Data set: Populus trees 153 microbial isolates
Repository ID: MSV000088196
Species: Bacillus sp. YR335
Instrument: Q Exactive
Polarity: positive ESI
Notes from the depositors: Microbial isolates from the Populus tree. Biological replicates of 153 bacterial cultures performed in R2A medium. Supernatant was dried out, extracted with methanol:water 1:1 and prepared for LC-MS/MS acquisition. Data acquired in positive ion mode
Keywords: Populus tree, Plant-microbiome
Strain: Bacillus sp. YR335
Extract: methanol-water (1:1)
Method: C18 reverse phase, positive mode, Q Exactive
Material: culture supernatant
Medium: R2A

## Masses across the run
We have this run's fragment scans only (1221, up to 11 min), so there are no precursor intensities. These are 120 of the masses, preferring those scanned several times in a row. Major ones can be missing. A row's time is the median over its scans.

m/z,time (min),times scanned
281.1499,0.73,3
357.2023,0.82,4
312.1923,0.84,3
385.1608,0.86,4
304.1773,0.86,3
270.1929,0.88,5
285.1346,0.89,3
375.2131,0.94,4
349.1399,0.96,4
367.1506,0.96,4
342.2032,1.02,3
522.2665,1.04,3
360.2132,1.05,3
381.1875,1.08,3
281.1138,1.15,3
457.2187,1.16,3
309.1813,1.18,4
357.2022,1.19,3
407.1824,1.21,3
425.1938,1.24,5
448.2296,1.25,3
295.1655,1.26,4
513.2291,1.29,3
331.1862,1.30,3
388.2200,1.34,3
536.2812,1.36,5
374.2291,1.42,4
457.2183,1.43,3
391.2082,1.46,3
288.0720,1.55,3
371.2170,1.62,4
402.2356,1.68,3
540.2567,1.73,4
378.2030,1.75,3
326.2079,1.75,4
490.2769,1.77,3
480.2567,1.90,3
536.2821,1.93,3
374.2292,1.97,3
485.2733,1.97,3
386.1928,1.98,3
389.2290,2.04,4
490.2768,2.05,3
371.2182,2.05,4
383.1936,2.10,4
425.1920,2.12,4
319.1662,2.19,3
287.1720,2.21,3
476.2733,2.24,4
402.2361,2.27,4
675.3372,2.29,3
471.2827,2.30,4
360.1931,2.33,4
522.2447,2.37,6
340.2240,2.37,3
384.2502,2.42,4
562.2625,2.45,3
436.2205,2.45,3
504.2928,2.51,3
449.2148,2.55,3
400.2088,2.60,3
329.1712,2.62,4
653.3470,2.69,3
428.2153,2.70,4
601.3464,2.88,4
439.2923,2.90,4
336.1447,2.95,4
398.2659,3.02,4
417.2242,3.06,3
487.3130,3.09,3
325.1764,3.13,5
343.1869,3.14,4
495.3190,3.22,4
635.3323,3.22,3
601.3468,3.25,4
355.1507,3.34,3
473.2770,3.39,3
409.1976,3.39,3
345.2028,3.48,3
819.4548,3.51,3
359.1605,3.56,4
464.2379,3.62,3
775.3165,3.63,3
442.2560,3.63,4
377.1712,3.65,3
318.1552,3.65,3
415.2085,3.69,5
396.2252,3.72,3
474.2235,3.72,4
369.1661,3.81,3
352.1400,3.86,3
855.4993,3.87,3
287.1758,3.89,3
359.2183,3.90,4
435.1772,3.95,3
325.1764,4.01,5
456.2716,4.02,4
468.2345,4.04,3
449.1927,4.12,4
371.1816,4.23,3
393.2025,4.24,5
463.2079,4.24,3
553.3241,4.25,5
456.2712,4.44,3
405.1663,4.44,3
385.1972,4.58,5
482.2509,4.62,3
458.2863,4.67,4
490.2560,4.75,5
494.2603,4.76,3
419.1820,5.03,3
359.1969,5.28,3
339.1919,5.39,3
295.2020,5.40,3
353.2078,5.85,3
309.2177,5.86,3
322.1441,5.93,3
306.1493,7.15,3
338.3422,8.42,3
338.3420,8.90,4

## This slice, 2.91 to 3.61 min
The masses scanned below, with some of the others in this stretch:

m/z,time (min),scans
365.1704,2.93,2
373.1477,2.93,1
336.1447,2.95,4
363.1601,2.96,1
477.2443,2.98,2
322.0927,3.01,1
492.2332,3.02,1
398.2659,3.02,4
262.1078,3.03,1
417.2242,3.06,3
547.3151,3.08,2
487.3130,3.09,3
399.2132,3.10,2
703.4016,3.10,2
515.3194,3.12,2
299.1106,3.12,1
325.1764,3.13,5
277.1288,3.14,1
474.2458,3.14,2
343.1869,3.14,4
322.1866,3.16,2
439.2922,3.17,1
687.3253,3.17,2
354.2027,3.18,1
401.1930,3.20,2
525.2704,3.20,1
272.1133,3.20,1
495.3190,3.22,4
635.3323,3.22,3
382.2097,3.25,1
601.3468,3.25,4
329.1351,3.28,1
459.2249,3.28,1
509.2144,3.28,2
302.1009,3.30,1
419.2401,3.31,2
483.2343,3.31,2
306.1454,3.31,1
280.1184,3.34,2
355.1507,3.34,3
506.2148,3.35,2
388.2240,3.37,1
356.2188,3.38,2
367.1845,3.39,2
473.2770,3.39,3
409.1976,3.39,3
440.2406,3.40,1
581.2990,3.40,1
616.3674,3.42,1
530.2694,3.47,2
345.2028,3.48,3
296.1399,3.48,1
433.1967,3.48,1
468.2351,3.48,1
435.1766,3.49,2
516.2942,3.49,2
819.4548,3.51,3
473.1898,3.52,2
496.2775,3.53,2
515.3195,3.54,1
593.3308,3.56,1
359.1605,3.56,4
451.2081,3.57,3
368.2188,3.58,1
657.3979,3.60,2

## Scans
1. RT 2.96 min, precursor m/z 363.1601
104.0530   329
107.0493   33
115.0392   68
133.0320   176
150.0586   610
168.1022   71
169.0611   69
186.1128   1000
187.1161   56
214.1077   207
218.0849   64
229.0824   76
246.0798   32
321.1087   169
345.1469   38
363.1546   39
Likely formula C15H26N2O6S ([M+H]+, ion C15H27N2O6S+). Estimated probability 0.99. Class: Carboxylic acids and derivatives.
Peaks:
104.0530 C4H10NS+
115.0392 C5H7O3+
133.0320 C5H9O2S+
150.0586 C5H12NO2S+
168.1022 C9H14NO2+
169.0611 C7H9N2O3+
186.1128 C9H16NO3+
214.1077 C10H16NO4+
218.0849 C9H16NO3S+
229.0824 C9H13N2O5+
363.1546 C15H27N2O6S+ (precursor)

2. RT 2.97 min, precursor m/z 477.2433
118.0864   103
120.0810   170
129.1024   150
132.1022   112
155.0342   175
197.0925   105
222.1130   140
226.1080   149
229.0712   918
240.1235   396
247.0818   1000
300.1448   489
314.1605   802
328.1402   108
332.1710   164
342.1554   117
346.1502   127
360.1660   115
By mass alone: 155.0342 C7H7O4+, 132.1022 C6H14NO2+, 118.0864 C5H12NO2+.

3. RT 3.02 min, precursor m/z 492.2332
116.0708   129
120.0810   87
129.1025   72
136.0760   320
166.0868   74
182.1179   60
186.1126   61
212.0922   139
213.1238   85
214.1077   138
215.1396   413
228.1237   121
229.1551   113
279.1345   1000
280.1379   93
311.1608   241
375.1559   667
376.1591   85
Likely formula C24H33N3O8 ([M+H]+, ion C24H34N3O8+). Estimated probability 0.99.
Peaks:
116.0708 C5H10NO2+
136.0760 C8H10NO+
166.0868 C9H12NO2+
182.1179 C10H16NO2+
186.1126 C9H16NO3+
212.0922 C10H14NO4+
213.1238 C10H17N2O3+
214.1077 C10H16NO4+
215.1396 C10H19N2O3+
228.1237 C11H18NO4+
229.1551 C11H21N2O3+
279.1345 C14H19N2O4+
311.1608 C15H23N2O5+
375.1559 C19H23N2O6+

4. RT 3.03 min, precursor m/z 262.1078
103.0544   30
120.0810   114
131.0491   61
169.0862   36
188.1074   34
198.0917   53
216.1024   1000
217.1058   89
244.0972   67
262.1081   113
The ion is C14H16NO4+. Estimated probability 1.00. Class: Carboxylic acids and derivatives.
Peaks:
131.0491 C9H7O+
198.0917 C13H12NO+ loss of CH2O2 + H2O
216.1024 C13H14NO2+ loss of CH2O2
244.0972 C14H14NO3+ loss of H2O
262.1081 C14H16NO4+ (precursor)

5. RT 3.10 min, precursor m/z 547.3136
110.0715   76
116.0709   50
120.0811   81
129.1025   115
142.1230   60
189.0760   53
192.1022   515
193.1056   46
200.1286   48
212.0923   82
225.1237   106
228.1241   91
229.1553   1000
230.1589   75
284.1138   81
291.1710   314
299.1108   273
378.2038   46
Ion formula probably C28H43N4O7+. This spectrum alone may not be enough to confirm it. Estimated probability 0.52.
Peaks:
110.0715 C5H8N3+
116.0709 C5H10NO2+
142.1230 C8H16NO+
189.0760 C8H13O5+
192.1022 C11H14NO2+
200.1286 C10H18NO3+
212.0923 C10H14NO4+
225.1237 C11H17N2O3+
228.1241 C11H18NO4+
229.1553 C11H21N2O3+
284.1138 C13H18NO6+
291.1710 C16H23N2O3+
299.1108 C12H17N3O6+•

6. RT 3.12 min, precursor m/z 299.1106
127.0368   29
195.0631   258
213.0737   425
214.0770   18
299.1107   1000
Likely 3R-[3R-(3R-Hydroxybutyryloxy)-butyryloxy)buteric acid, CC(O)CC(=O)OC(C)CC(=O)OC(C)CC(=O)O (C12H20O7, [M+Na]+). Estimated probability 0.71.
Structure candidates for C12H20O7 [M+Na]+, most likely first:
3R-[3R-(3R-Hydroxybutyryloxy)-butyryloxy)buteric acid, CC(O)CC(=O)OC(C)CC(=O)OC(C)CC(=O)O (0.71)
not listed (0.29)
Peaks:
127.0368 C4H8NaO3+
195.0631 C8H12NaO4+
213.0737 C8H14NaO5+ loss of C4H6O2
299.1107 C12H20NaO7+ (precursor)

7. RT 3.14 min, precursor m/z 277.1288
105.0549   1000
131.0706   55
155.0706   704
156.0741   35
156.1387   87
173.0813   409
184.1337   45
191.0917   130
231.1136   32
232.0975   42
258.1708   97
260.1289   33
Elutes with scan 6, and the two masses fit one molecule, C12H20O7, as [M+Na]+ there and [M+H]+ here. So this ion is probably C12H21O7+.
Structure candidates for C12H20O7 [M+H]+, most likely first:
3R-[3R-(3R-Hydroxybutyryloxy)-butyryloxy)buteric acid, CC(O)CC(=O)OC(C)CC(=O)OC(C)CC(=O)O (0.46)
not listed (0.54)
Peaks:
105.0549 C4H9O3+
131.0706 C6H11O3+
155.0706 C8H11O3+
173.0813 C8H13O4+
191.0917 C8H15O5+ loss of C4H6O2

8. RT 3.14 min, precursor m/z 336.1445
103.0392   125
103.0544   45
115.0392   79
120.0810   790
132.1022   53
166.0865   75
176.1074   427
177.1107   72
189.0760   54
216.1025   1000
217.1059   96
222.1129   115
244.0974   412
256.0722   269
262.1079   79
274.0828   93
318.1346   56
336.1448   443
The ion is C17H22NO6+. Estimated probability 0.97.
Peaks:
103.0392 C4H7O3+
103.0544 C8H7+
115.0392 C5H7O3+
132.1022 C6H14NO2+
166.0865 C9H12NO2+
176.1074 C11H14NO+
189.0760 C8H13O5+
216.1025 C13H14NO2+
222.1129 C12H16NO3+
244.0974 C14H14NO3+ loss of C3H8O3
256.0722 C15H12O4+•
262.1079 C14H16NO4+ loss of C3H6O2
318.1346 C17H20NO5+ loss of H2O
336.1448 C17H22NO6+ (precursor)

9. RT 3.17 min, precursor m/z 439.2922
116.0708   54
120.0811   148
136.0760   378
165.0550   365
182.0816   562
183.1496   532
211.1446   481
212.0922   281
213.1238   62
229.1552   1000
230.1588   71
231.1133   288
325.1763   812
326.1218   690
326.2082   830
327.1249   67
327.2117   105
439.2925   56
Likely formula C22H38N4O5 ([M+H]+, ion C22H39N4O5+). Estimated probability 1.00. Class: Polypeptides.
Peaks:
116.0708 C5H10NO2+
136.0760 C8H10NO+
165.0550 C9H9O3+
182.0816 C9H12NO3+
183.1496 C10H19N2O+
211.1446 C11H19N2O2+
212.0922 C10H14NO4+
213.1238 C10H17N2O3+
229.1552 C11H21N2O3+
231.1133 C13H15N2O2+
325.1763 C16H25N2O5+
326.2082 C16H28N3O4+
439.2925 C22H39N4O5+ (precursor)

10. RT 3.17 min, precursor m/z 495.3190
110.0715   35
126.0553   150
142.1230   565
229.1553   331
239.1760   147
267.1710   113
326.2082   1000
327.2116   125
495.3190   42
Likely formula C25H42N4O6 ([M+H]+, ion C25H43N4O6+). Estimated probability 0.95. Class: Polypeptides.
Peaks:
126.0553 C6H8NO2+
142.1230 C8H16NO+
229.1553 C11H21N2O3+
239.1760 C13H23N2O2+
267.1710 C14H23N2O3+
326.2082 C16H28N3O4+
495.3190 C25H43N4O6+ (precursor)

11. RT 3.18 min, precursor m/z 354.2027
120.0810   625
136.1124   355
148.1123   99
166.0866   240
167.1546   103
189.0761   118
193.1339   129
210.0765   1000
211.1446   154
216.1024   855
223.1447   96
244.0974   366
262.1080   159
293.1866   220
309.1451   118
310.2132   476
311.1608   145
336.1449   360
Mass differences fit CO2 to 310.2132, C2H7N to 309.1451. By mass alone: 167.1546 C10H19N2+, 166.0866 C9H12NO2+, 148.1123 C10H14N+, 136.1124 C9H14N+. Candidate ion formulas, none certain: C17H28N3O5+ 0.38.

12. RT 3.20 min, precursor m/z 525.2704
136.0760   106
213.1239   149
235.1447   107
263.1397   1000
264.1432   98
The ion is C28H37N4O6+. Estimated probability 1.00. Class: Carboxylic acids and derivatives.
Peaks:
136.0760 C8H10NO+
213.1239 C10H17N2O3+
235.1447 C13H19N2O2+
263.1397 C14H19N2O3+

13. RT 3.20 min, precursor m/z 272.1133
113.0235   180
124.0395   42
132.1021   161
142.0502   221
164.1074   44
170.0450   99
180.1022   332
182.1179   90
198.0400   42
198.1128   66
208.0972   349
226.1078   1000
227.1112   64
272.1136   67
Likely formula C12H17NO6 ([M+H]+, ion C12H18NO6+). Estimated probability 0.96. Class: Carboxylic acids and derivatives.
Peaks:
113.0235 C5H5O3+
124.0395 C6H6NO2+
132.1021 C6H14NO2+
142.0502 C6H8NO3+
164.1074 C10H14NO+
170.0450 C7H8NO4+
180.1022 C10H14NO2+ loss of C2H4O4
182.1179 C10H16NO2+ loss of C2H2O4
198.0400 C8H8NO5+ loss of C4H10O
198.1128 C10H16NO3+ loss of C2H2O3
208.0972 C11H14NO3+ loss of CH2O2 + H2O
226.1078 C11H16NO4+ loss of CH2O2
272.1136 C12H18NO6+ (precursor)

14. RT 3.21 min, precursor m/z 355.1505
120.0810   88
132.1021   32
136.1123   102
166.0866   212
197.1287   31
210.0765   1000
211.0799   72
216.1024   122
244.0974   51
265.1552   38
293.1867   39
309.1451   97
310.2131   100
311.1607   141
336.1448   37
Likely formula C16H22N2O7 ([M+H]+, ion C16H23N2O7+). Estimated probability 0.90. Class: Carboxylic acids and derivatives.
Peaks:
136.1123 C9H14N+
166.0866 C9H12NO2+
210.0765 C10H12NO4+
216.1024 C13H14NO2+
244.0974 C14H14NO3+
309.1451 C15H21N2O5+ loss of CH2O2
311.1607 C15H23N2O5+ loss of CO2

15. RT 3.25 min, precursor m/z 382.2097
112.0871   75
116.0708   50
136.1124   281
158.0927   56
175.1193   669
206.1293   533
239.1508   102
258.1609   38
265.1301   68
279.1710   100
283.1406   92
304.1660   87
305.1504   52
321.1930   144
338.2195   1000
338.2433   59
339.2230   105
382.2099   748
Mass differences fit CO2 to 338.2195. By mass alone: 158.0927 C6H12N3O2+, 136.1124 C9H14N+, 116.0708 C5H10NO2+, 112.0871 C5H10N3+.

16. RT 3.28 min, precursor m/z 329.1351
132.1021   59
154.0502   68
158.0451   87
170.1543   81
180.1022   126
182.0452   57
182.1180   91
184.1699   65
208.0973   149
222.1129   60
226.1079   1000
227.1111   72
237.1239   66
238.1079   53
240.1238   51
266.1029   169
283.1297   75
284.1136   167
Likely formula C14H20N2O7 ([M+H]+, ion C14H21N2O7+). Estimated probability 0.95. Class: Carboxylic acids and derivatives.
Peaks:
132.1021 C6H14NO2+
154.0502 C7H8NO3+
158.0451 C6H8NO4+
180.1022 C10H14NO2+
182.0452 C8H8NO4+
182.1180 C10H16NO2+
208.0973 C11H14NO3+
222.1129 C12H16NO3+
226.1079 C11H16NO4+
237.1239 C12H17N2O3+ loss of C2H4O4
238.1079 C12H16NO4+ loss of C2H5NO3
240.1238 C12H18NO4+ loss of C2H3NO3
266.1029 C13H16NO5+ loss of CH5NO2
283.1297 C13H19N2O5+ loss of CH2O2
284.1136 C13H18NO6+ loss of CH3NO

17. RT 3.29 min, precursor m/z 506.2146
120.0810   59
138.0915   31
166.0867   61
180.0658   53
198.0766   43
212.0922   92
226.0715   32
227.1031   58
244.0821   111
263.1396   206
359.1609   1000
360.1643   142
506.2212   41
Likely formula C24H31N3O9 ([M+H]+, ion C24H32N3O9+). Estimated probability 0.90.
Peaks:
166.0867 C9H12NO2+
180.0658 C9H10NO3+
198.0766 C9H12NO4+
212.0922 C10H14NO4+
227.1031 C10H15N2O4+
244.0821 C10H14NO6+
263.1396 C14H19N2O3+
359.1609 C19H23N2O5+

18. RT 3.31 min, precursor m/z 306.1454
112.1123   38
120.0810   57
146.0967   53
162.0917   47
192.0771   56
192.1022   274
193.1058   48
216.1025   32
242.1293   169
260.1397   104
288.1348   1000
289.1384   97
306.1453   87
Likely formula C15H19N3O4 ([M+H]+, ion C15H20N3O4+). Estimated probability 0.80.
Structure candidates for C15H19N3O4 [M+H]+, most likely first:
Abunidazole, Cn1c([N+](=O)[O-])cnc1C(O)c1cc(C(C)(C)C)ccc1O (0.19)
not listed (0.81)
Peaks:
146.0967 C10H12N+
162.0917 C10H12NO+
192.0771 C9H10N3O2+
192.1022 C11H14NO2+
242.1293 C14H16N3O+ loss of CH2O2 + H2O
260.1397 C14H18N3O2+ loss of CH2O2
288.1348 C15H18N3O3+ loss of H2O
306.1453 C15H20N3O4+ (precursor)

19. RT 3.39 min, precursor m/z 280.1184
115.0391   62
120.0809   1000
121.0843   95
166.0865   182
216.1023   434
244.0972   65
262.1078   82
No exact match. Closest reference: a known compound, CCC(=O)NC(Cc1ccccc1)C(=O)O ([M+H]+ 222.1125), shifted by +58.0055 (+C2H2O2). Ion C14H18NO5+, neutral C14H17NO5. The link is tentative.
Peaks:
115.0391 C5H7O3+
166.0865 C9H12NO2+

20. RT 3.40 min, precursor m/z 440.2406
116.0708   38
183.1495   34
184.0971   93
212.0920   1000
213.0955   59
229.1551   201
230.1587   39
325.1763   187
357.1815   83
Likely formula C21H33N3O7 ([M+H]+, ion C21H34N3O7+). Estimated probability 0.97.
Peaks:
184.0971 C9H14NO3+
212.0920 C10H14NO4+
229.1551 C11H21N2O3+
325.1763 C16H25N2O5+
357.1815 C20H25N2O4+

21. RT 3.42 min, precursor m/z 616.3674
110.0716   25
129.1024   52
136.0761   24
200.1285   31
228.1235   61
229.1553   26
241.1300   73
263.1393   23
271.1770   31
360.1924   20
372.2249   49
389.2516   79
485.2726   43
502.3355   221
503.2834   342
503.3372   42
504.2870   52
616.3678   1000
By mass alone: 136.0761 C8H10NO+, 110.0716 C5H8N3+.

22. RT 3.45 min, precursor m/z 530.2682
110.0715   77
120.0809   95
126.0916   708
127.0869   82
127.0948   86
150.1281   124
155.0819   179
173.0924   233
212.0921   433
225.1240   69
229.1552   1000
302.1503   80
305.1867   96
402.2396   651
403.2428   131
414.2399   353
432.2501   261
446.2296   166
By mass alone: 173.0924 C7H13N2O3+, 155.0819 C7H11N2O2+, 150.1281 C10H16N+, 127.0869 C6H11N2O+, 126.0916 C7H12NO+, 110.0715 C5H8N3+. Candidate ion formulas, none certain: C28H40N3O5S+ 0.20.

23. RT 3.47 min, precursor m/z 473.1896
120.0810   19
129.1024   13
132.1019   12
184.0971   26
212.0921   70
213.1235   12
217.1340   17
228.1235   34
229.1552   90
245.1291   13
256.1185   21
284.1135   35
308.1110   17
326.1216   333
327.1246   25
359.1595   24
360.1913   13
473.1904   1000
Likely formula C22H30N2O8 ([M+Na]+, ion C22H30N2NaO8+). Estimated probability 0.91. Class: Carboxylic acids and derivatives. This ion alone may not settle the call.
Peaks:
184.0971 C9H14NO3+
212.0921 C10H14NO4+
217.1340 C13H17N2O+
228.1235 C11H18NO4+
229.1552 C11H21N2O3+
256.1185 C12H18NO5+
284.1135 C13H18NO6+
308.1110 C13H19NNaO6+
326.1216 C13H21NNaO7+
473.1904 C22H30N2NaO8+ (precursor)

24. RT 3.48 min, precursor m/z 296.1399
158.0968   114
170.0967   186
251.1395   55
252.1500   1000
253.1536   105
Ion formula probably C17H18N3O2+. Estimated probability 0.69.
Peaks:
158.0968 C11H12N+
170.0967 C12H12N+
252.1500 C16H18N3+ loss of CO2

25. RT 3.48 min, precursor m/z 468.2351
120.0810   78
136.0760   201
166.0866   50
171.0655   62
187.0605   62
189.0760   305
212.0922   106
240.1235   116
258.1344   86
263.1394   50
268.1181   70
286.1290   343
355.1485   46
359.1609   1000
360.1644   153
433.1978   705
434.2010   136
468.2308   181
Appears at about the same time as scan 23, and together they fit one molecule, C22H30N2O8, as [M+Na]+ there and [M+NH4]+ here. That would make the ion C22H34N3O8+.
Peaks:
136.0760 C8H10NO+
166.0866 C9H12NO2+
171.0655 C8H11O4+
187.0605 C8H11O5+
189.0760 C8H13O5+
212.0922 C10H14NO4+
240.1235 C12H18NO4+
258.1344 C12H20NO5+
263.1394 C14H19N2O3+
268.1181 C13H18NO5+
286.1290 C13H20NO6+
359.1609 C19H23N2O5+
433.1978 C22H29N2O7+ loss of H2O + NH3
468.2308 C22H34N3O8+ (precursor)

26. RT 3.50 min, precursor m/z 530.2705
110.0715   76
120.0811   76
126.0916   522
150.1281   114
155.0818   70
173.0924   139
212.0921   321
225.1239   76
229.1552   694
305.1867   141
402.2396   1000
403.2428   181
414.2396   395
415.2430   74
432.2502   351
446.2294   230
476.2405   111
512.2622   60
Ion formula probably C24H40N3O10+. This ion alone may not settle the call. Estimated probability 0.60.
Peaks:
110.0715 C5H8N3+
126.0916 C7H12NO+
150.1281 C10H16N+
155.0818 C7H11N2O2+
173.0924 C7H13N2O3+
212.0921 C10H14NO4+
225.1239 C11H17N2O3+
229.1552 C11H21N2O3+
305.1867 C17H25N2O3+
402.2396 C22H32N3O4+
414.2396 C23H32N3O4+
432.2502 C23H34N3O5+
446.2294 C23H32N3O6+
476.2405 C24H34N3O7+ loss of 3 H2O
512.2622 C24H38N3O9+ loss of H2O

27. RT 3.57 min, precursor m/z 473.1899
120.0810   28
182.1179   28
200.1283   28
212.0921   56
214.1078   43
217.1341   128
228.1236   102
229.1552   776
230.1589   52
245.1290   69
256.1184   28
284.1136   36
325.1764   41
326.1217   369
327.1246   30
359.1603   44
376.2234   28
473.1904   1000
Candidate ion formulas, none certain: C22H30N2NaO8+ 0.21.

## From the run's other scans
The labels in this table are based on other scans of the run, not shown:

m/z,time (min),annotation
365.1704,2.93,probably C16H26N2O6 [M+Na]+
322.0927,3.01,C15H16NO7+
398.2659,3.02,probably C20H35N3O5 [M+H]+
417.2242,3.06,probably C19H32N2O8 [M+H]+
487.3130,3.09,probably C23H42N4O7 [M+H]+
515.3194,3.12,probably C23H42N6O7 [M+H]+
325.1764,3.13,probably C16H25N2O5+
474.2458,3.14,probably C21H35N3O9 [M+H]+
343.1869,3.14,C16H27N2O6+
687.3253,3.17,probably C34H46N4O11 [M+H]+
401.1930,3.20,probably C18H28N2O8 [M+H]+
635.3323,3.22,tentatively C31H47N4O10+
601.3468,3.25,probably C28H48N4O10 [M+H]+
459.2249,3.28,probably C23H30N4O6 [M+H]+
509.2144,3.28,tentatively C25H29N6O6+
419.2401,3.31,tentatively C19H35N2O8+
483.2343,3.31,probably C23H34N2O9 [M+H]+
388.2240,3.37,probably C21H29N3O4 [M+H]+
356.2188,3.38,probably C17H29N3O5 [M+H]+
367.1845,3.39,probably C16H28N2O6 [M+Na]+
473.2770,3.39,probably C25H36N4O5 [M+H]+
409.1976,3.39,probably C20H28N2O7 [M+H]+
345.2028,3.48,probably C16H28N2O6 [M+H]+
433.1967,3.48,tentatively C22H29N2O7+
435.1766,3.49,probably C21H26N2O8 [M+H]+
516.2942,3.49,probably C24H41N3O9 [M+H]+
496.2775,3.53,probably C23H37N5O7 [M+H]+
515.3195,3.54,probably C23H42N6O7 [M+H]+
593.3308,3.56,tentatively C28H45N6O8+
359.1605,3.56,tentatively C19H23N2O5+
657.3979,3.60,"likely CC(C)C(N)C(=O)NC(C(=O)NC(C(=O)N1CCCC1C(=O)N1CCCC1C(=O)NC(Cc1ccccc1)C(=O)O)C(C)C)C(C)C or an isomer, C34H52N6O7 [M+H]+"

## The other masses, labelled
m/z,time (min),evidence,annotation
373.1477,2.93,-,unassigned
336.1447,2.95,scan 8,C17H22NO6+
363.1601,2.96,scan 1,probably C15H26N2O6S [M+H]+
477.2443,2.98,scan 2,unassigned
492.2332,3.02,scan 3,probably C24H33N3O8 [M+H]+
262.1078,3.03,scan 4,C14H16NO4+
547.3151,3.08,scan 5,tentatively C28H43N4O7+
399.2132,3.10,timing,probably [M+H-H2O]+ of the molecule that gives 417.2242 (C19H32N2O8)
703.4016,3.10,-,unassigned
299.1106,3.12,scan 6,"likely 3R-[3R-(3R-Hydroxybutyryloxy)-butyryloxy)buteric acid, C12H20O7 [M+Na]+"
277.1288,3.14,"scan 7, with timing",probably [M+H]+ of the molecule that gives 299.1106 (C12H20O7)
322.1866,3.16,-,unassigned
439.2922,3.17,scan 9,probably C22H38N4O5 [M+H]+
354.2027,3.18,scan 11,unassigned
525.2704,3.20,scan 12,C28H37N4O6+
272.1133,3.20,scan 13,probably C12H17NO6 [M+H]+
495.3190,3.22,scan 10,probably C25H42N4O6 [M+H]+
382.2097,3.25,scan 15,unassigned
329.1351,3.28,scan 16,probably C14H20N2O7 [M+H]+
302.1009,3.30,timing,probably [M+Na]+ of the molecule that gives 280.1184 (C14H17NO5)
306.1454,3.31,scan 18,probably C15H19N3O4 [M+H]+
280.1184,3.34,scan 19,probably C14H17NO5 [M+H]+
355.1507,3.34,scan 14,probably C16H22N2O7 [M+H]+
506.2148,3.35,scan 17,probably C24H31N3O9 [M+H]+
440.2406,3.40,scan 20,probably C21H33N3O7 [M+H]+
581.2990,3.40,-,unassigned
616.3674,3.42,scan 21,unassigned
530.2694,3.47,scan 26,tentatively C24H40N3O10+
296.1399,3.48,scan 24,tentatively C17H18N3O2+
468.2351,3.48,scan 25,probably C22H30N2O8 [M+NH4]+
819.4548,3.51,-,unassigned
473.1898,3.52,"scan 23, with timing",probably [M+Na]+ of the molecule that gives 468.2351 (C22H30N2O8)
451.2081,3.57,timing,probably [M+H]+ of the molecule that gives 468.2351 (C22H30N2O8)
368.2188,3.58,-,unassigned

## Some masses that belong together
- At 3.06 min, 2 masses probably come from one molecule, C19H32N2O8: 417.2242 [M+H]+ and 399.2132 [M+H-H2O]+.
- At 3.12 min, 2 masses probably come from one molecule, likely 3R-[3R-(3R-Hydroxybutyryloxy)-butyryloxy)buteric acid (C12H20O7): 299.1106 [M+Na]+ and 277.1288 [M+H]+.
- At 3.34 min, 2 masses probably come from one molecule, C14H17NO5: 280.1184 [M+H]+ and 302.1009 [M+Na]+.
- At 3.48 min, 3 masses probably come from one molecule, C22H30N2O8: 468.2351 [M+NH4]+, 451.2081 [M+H]+ and 473.1898 [M+Na]+.